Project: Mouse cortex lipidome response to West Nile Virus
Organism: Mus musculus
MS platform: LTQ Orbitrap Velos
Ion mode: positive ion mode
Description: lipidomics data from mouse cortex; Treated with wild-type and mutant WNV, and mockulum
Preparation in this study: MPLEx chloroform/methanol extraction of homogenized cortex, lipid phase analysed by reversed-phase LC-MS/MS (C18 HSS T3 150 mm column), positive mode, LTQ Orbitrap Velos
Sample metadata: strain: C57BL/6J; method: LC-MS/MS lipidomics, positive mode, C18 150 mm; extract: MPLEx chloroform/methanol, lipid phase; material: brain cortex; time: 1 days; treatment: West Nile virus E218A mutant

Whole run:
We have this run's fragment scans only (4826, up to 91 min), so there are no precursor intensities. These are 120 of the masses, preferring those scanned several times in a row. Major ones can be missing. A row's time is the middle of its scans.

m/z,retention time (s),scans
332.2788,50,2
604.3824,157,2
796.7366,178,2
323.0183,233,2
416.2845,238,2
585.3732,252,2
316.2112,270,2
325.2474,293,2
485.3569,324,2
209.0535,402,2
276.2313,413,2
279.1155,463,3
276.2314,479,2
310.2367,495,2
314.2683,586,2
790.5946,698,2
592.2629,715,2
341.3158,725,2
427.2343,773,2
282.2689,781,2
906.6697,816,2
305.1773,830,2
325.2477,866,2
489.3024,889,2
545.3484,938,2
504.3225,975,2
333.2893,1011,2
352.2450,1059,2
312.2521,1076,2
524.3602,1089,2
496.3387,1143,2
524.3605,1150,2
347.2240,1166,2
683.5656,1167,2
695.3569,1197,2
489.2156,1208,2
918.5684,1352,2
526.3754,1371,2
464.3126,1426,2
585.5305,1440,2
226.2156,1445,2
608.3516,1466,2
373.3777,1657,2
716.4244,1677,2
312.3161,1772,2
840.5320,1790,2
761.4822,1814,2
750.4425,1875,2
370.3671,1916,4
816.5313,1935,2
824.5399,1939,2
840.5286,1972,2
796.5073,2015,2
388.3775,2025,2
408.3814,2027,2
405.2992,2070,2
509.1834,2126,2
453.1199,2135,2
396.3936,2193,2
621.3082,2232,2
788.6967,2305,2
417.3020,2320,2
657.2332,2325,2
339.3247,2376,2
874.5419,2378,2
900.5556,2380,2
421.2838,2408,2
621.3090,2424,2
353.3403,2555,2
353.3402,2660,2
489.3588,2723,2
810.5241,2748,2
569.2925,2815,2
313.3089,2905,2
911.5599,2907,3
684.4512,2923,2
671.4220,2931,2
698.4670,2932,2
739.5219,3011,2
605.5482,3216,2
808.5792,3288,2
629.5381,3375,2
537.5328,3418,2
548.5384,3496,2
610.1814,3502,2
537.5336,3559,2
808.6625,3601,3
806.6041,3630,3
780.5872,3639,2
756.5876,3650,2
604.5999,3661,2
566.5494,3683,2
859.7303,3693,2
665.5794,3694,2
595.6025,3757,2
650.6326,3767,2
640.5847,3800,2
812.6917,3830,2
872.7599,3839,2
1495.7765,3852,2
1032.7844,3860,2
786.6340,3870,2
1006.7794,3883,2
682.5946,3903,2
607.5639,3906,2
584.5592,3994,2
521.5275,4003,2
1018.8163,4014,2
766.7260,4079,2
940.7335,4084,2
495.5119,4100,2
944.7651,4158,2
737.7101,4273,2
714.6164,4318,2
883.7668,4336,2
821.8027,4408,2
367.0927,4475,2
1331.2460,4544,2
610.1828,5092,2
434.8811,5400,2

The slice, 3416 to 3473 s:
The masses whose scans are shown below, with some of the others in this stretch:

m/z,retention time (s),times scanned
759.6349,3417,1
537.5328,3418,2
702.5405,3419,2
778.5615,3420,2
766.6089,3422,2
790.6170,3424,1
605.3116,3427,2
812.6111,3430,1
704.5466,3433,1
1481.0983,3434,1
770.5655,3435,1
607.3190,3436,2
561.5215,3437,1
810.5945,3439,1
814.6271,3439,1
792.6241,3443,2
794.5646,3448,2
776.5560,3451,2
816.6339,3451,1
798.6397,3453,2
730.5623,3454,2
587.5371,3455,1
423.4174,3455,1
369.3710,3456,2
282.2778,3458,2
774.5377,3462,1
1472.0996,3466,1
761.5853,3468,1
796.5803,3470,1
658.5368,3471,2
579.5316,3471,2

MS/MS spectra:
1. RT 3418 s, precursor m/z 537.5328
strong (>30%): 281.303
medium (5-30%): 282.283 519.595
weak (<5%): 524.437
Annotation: Ion formula C34H69N2O2+; adduct and structure open. This scan alone may not settle the call. Some main peaks are unassigned, so the spectrum may be mixed.

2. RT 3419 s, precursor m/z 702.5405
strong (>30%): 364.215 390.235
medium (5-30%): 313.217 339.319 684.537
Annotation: Ion formula C39H77NO7P+; adduct and structure open. This scan alone may not settle the call. Some main peaks are unassigned, so the spectrum may be mixed.

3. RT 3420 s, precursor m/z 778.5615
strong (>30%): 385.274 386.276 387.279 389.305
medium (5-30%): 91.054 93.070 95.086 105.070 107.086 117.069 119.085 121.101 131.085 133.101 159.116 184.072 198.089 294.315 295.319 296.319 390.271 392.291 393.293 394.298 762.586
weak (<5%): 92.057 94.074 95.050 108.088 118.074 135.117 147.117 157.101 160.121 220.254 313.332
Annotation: Small ions: 159.116 C12H15+, 133.101 C10H13+, 131.085 C10H11+, 121.101 C9H13+, 119.085 C9H11+, 117.069 C9H9+, 107.086 C8H11+, 105.070 C8H9+, 95.086 C7H11+, 93.070 C7H9+, 91.054 C7H7+.

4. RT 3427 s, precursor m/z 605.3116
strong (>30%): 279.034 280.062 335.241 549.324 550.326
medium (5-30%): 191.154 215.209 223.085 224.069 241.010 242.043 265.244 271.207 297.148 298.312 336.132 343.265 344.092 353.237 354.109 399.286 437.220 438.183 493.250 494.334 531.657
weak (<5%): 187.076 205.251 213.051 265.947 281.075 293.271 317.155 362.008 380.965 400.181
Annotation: Ion formula C33H51O6P2+; adduct and structure open. This scan alone may not settle the call.

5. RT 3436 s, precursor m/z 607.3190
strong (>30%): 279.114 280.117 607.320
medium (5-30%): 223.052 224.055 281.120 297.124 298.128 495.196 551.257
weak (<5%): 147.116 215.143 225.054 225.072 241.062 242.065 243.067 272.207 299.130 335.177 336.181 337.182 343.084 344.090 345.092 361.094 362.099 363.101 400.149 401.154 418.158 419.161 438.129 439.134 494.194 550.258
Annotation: Ion formula probably C33H51O6P2+. The selected precursor is its M+2 isotope peak.

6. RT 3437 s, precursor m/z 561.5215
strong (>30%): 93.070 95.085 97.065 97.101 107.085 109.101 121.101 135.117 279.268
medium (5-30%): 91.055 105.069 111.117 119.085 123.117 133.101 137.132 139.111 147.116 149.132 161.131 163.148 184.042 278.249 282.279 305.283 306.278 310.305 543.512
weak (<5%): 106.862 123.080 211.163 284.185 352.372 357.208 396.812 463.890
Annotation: Ion formula probably C37H69O3+. Estimated probability 0.87.
Peaks:
- 543.512 C37H67O2+ (H2O lost)
- 305.283 C21H37O+
- 279.268 C19H35O+
- 163.148 C12H19+
- 161.131 C12H17+
- 149.132 C11H17+
- 147.116 C11H15+
- 139.111 C9H15O+
- 137.132 C10H17+
- 135.117 C10H15+
- 133.101 C10H13+
- 123.117 C9H15+
- 123.080 C8H11O+
- 121.101 C9H13+
- 119.085 C9H11+
- 111.117 C8H15+
- 109.101 C8H13+
- 107.085 C8H11+
- 105.069 C8H9+
- 97.101 C7H13+
- 97.065 C6H9O+
- 95.085 C7H11+
- 93.070 C7H9+
- 91.055 C7H7+

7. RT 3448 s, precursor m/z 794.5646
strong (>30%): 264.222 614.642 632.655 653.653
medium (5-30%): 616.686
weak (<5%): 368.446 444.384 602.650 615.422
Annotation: Ion formula probably C45H81NO8P+. This scan alone may not settle the call. Some main peaks are unassigned, so the spectrum may be mixed.

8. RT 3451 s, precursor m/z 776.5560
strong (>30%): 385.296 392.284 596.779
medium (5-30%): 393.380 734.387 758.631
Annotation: Ion formula probably C45H79NO7P+. Estimated probability 0.80. Class: Glycerophospholipids.
Peaks:
- 385.296 C25H39NO2+•

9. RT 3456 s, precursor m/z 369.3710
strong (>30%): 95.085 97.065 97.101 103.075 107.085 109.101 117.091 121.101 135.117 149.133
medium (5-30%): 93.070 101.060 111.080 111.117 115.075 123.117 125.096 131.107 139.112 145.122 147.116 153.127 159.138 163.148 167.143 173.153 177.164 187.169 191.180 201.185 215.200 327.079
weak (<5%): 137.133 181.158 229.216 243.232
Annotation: Ion formula probably C24H49O2+. Estimated probability 0.89.
Peaks:
- 243.232 C15H31O2+
- 229.216 C14H29O2+
- 215.200 C13H27O2+
- 201.185 C12H25O2+
- 191.180 C14H23+
- 187.169 C11H23O2+
- 181.158 C12H21O+
- 177.164 C13H21+
- 173.153 C10H21O2+
- 167.143 C11H19O+
- 163.148 C12H19+
- 159.138 C9H19O2+
- 153.127 C10H17O+
- 149.133 C11H17+
- 145.122 C8H17O2+
- 139.112 C9H15O+
- 137.133 C10H17+
- 135.117 C10H15+
- 131.107 C7H15O2+
- 125.096 C8H13O+
- 123.117 C9H15+
- 121.101 C9H13+
- 117.091 C6H13O2+
- 115.075 C6H11O2+
- 111.117 C8H15+
- 111.080 C7H11O+
- 109.101 C8H13+
- 107.085 C8H11+
- 103.075 C5H11O2+
- 101.060 C5H9O2+
- 97.101 C7H13+
- 97.065 C6H9O+
- 95.085 C7H11+
- 93.070 C7H9+

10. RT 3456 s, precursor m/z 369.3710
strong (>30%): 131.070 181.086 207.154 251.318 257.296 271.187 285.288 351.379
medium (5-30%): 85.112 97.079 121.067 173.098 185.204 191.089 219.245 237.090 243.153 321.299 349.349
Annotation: Ion formula probably C24H49O2+. This scan alone may not settle the call. Some main peaks are unassigned, so the spectrum may be mixed.

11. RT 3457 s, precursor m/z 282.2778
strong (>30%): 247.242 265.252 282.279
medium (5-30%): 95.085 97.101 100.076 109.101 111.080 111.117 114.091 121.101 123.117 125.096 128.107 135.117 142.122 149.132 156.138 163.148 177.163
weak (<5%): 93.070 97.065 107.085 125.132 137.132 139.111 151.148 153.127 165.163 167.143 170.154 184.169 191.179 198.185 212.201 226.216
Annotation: A weak lead: FA 18:1 amide, C18H35NO, [M+H]+. Estimated probability 0.53.
Peaks:
- 282.279 C18H36NO+ (precursor)
- 265.252 C18H33O+ (NH3 lost)
- 247.242 C18H31+ (H2O + NH3 lost)
- 226.216 C14H28NO+ (C4H8 lost)
- 212.201 C13H26NO+ (C5H10 lost)
- 198.185 C12H24NO+ (C6H12 lost)
- 184.169 C11H22NO+ (C7H14 lost)
- 170.154 C10H20NO+
- 167.143 C11H19O+
- 165.163 C12H21+
- 156.138 C9H18NO+
- 153.127 C10H17O+
- 151.148 C11H19+
- 149.132 C11H17+
- 142.122 C8H16NO+
- 139.111 C9H15O+
- 137.132 C10H17+
- 135.117 C10H15+
- 128.107 C7H14NO+
- 125.132 C9H17+
- 125.096 C8H13O+
- 123.117 C9H15+
- 121.101 C9H13+
- 114.091 C6H12NO+
- 111.117 C8H15+
- 111.080 C7H11O+
- 109.101 C8H13+
- 107.085 C8H11+
- 100.076 C5H10NO+
- 97.101 C7H13+
- 97.065 C6H9O+
- 95.085 C7H11+
- 93.070 C7H9+

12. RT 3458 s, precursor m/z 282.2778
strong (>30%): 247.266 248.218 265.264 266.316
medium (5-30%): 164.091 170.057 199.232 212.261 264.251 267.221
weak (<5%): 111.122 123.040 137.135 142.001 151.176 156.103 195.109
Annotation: Ion formula probably C18H36NO+. Some main peaks are unassigned, so the spectrum may be mixed.

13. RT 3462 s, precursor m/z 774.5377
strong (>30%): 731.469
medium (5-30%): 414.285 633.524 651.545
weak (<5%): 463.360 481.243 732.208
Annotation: Ion formula probably C43H78NNaO7P+. This scan alone may not settle the call. Some main peaks are unassigned, so the spectrum may be mixed.

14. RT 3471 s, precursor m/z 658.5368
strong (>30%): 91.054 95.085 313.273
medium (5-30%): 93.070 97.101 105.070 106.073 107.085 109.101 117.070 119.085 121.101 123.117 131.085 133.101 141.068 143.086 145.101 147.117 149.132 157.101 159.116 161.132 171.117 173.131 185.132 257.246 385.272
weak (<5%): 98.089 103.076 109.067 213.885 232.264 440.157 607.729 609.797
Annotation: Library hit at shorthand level: DG 16:0_22:6 | C41H68O5 | [M+NH4]+. Belongs to diacylglycerol.
Peaks:
- 385.272 C25H37O3+
- 313.273 C19H37O3+
- 257.246 C16H33O2+
- 185.132 C14H17+
- 173.131 C13H17+
- 171.117 C13H15+
- 159.116 C12H15+
- 157.101 C12H13+
- 147.117 C11H15+
- 145.101 C11H13+
- 143.086 C11H11+
- 133.101 C10H13+
- 131.085 C10H11+
- 123.117 C9H15+
- 121.101 C9H13+
- 119.085 C9H11+
- 117.070 C9H9+
- 109.101 C8H13+
- 107.085 C8H11+
- 105.070 C8H9+
- 97.101 C7H13+
- 95.085 C7H11+
- 93.070 C7H9+
- 91.054 C7H7+

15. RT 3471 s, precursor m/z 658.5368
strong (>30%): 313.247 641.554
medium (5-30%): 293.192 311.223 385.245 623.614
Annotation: Ion formula probably C41H72NO5+. This scan alone may not settle the call. Some main peaks are unassigned, so the spectrum may be mixed.

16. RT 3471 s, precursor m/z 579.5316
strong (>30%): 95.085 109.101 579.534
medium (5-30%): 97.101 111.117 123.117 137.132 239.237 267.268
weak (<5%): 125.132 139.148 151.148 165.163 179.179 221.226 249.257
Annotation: Ion formula probably C37H71O4+.
Peaks:
- 579.534 C37H71O4+ (precursor)
- 267.268 C18H35O+
- 249.257 C18H33+
- 239.237 C16H31O+
- 221.226 C16H29+
- 165.163 C12H21+
- 151.148 C11H19+
- 137.132 C10H17+
- 125.132 C9H17+
- 123.117 C9H15+
- 111.117 C8H15+
- 109.101 C8H13+
- 97.101 C7H13+
- 95.085 C7H11+

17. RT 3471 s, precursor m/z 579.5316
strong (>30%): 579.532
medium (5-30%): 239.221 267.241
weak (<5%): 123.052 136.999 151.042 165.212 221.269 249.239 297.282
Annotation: Ion formula C37H71O4+; adduct and structure open. This scan alone may not settle the call.

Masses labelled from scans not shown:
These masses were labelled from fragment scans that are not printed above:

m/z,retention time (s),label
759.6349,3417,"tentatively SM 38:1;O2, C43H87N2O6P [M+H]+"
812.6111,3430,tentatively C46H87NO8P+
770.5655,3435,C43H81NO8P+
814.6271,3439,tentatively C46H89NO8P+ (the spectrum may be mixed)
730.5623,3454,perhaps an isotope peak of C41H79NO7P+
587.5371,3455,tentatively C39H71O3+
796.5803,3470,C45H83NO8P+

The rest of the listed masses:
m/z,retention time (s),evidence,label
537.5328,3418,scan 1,probably C34H69N2O2+ (the spectrum may be mixed)
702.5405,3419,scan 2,probably C39H77NO7P+ (the spectrum may be mixed)
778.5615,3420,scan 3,unassigned
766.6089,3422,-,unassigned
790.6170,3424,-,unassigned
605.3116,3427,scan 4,probably C33H51O6P2+
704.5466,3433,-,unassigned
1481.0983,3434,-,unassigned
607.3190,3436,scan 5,perhaps an isotope peak of C33H51O6P2+
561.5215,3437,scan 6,tentatively C37H69O3+
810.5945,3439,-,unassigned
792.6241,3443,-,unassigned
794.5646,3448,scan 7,tentatively C45H81NO8P+ (the spectrum may be mixed)
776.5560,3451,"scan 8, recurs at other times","tentatively C45H79NO7P+ (perhaps background, or a peak's tail)"
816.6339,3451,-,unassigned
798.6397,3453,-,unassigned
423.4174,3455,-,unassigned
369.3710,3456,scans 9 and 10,tentatively C24H49O2+
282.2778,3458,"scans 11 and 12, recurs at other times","tentatively FA 18:1 amide, C18H35NO [M+H]+, usually a lab contaminant (perhaps background, or a peak's tail)"
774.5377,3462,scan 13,tentatively C43H78NNaO7P+ (the spectrum may be mixed)
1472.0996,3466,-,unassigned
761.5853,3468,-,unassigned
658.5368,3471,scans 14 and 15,"putatively DG 16:0_22:6, C41H68O5 [M+NH4]+"
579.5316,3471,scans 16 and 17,tentatively C37H71O4+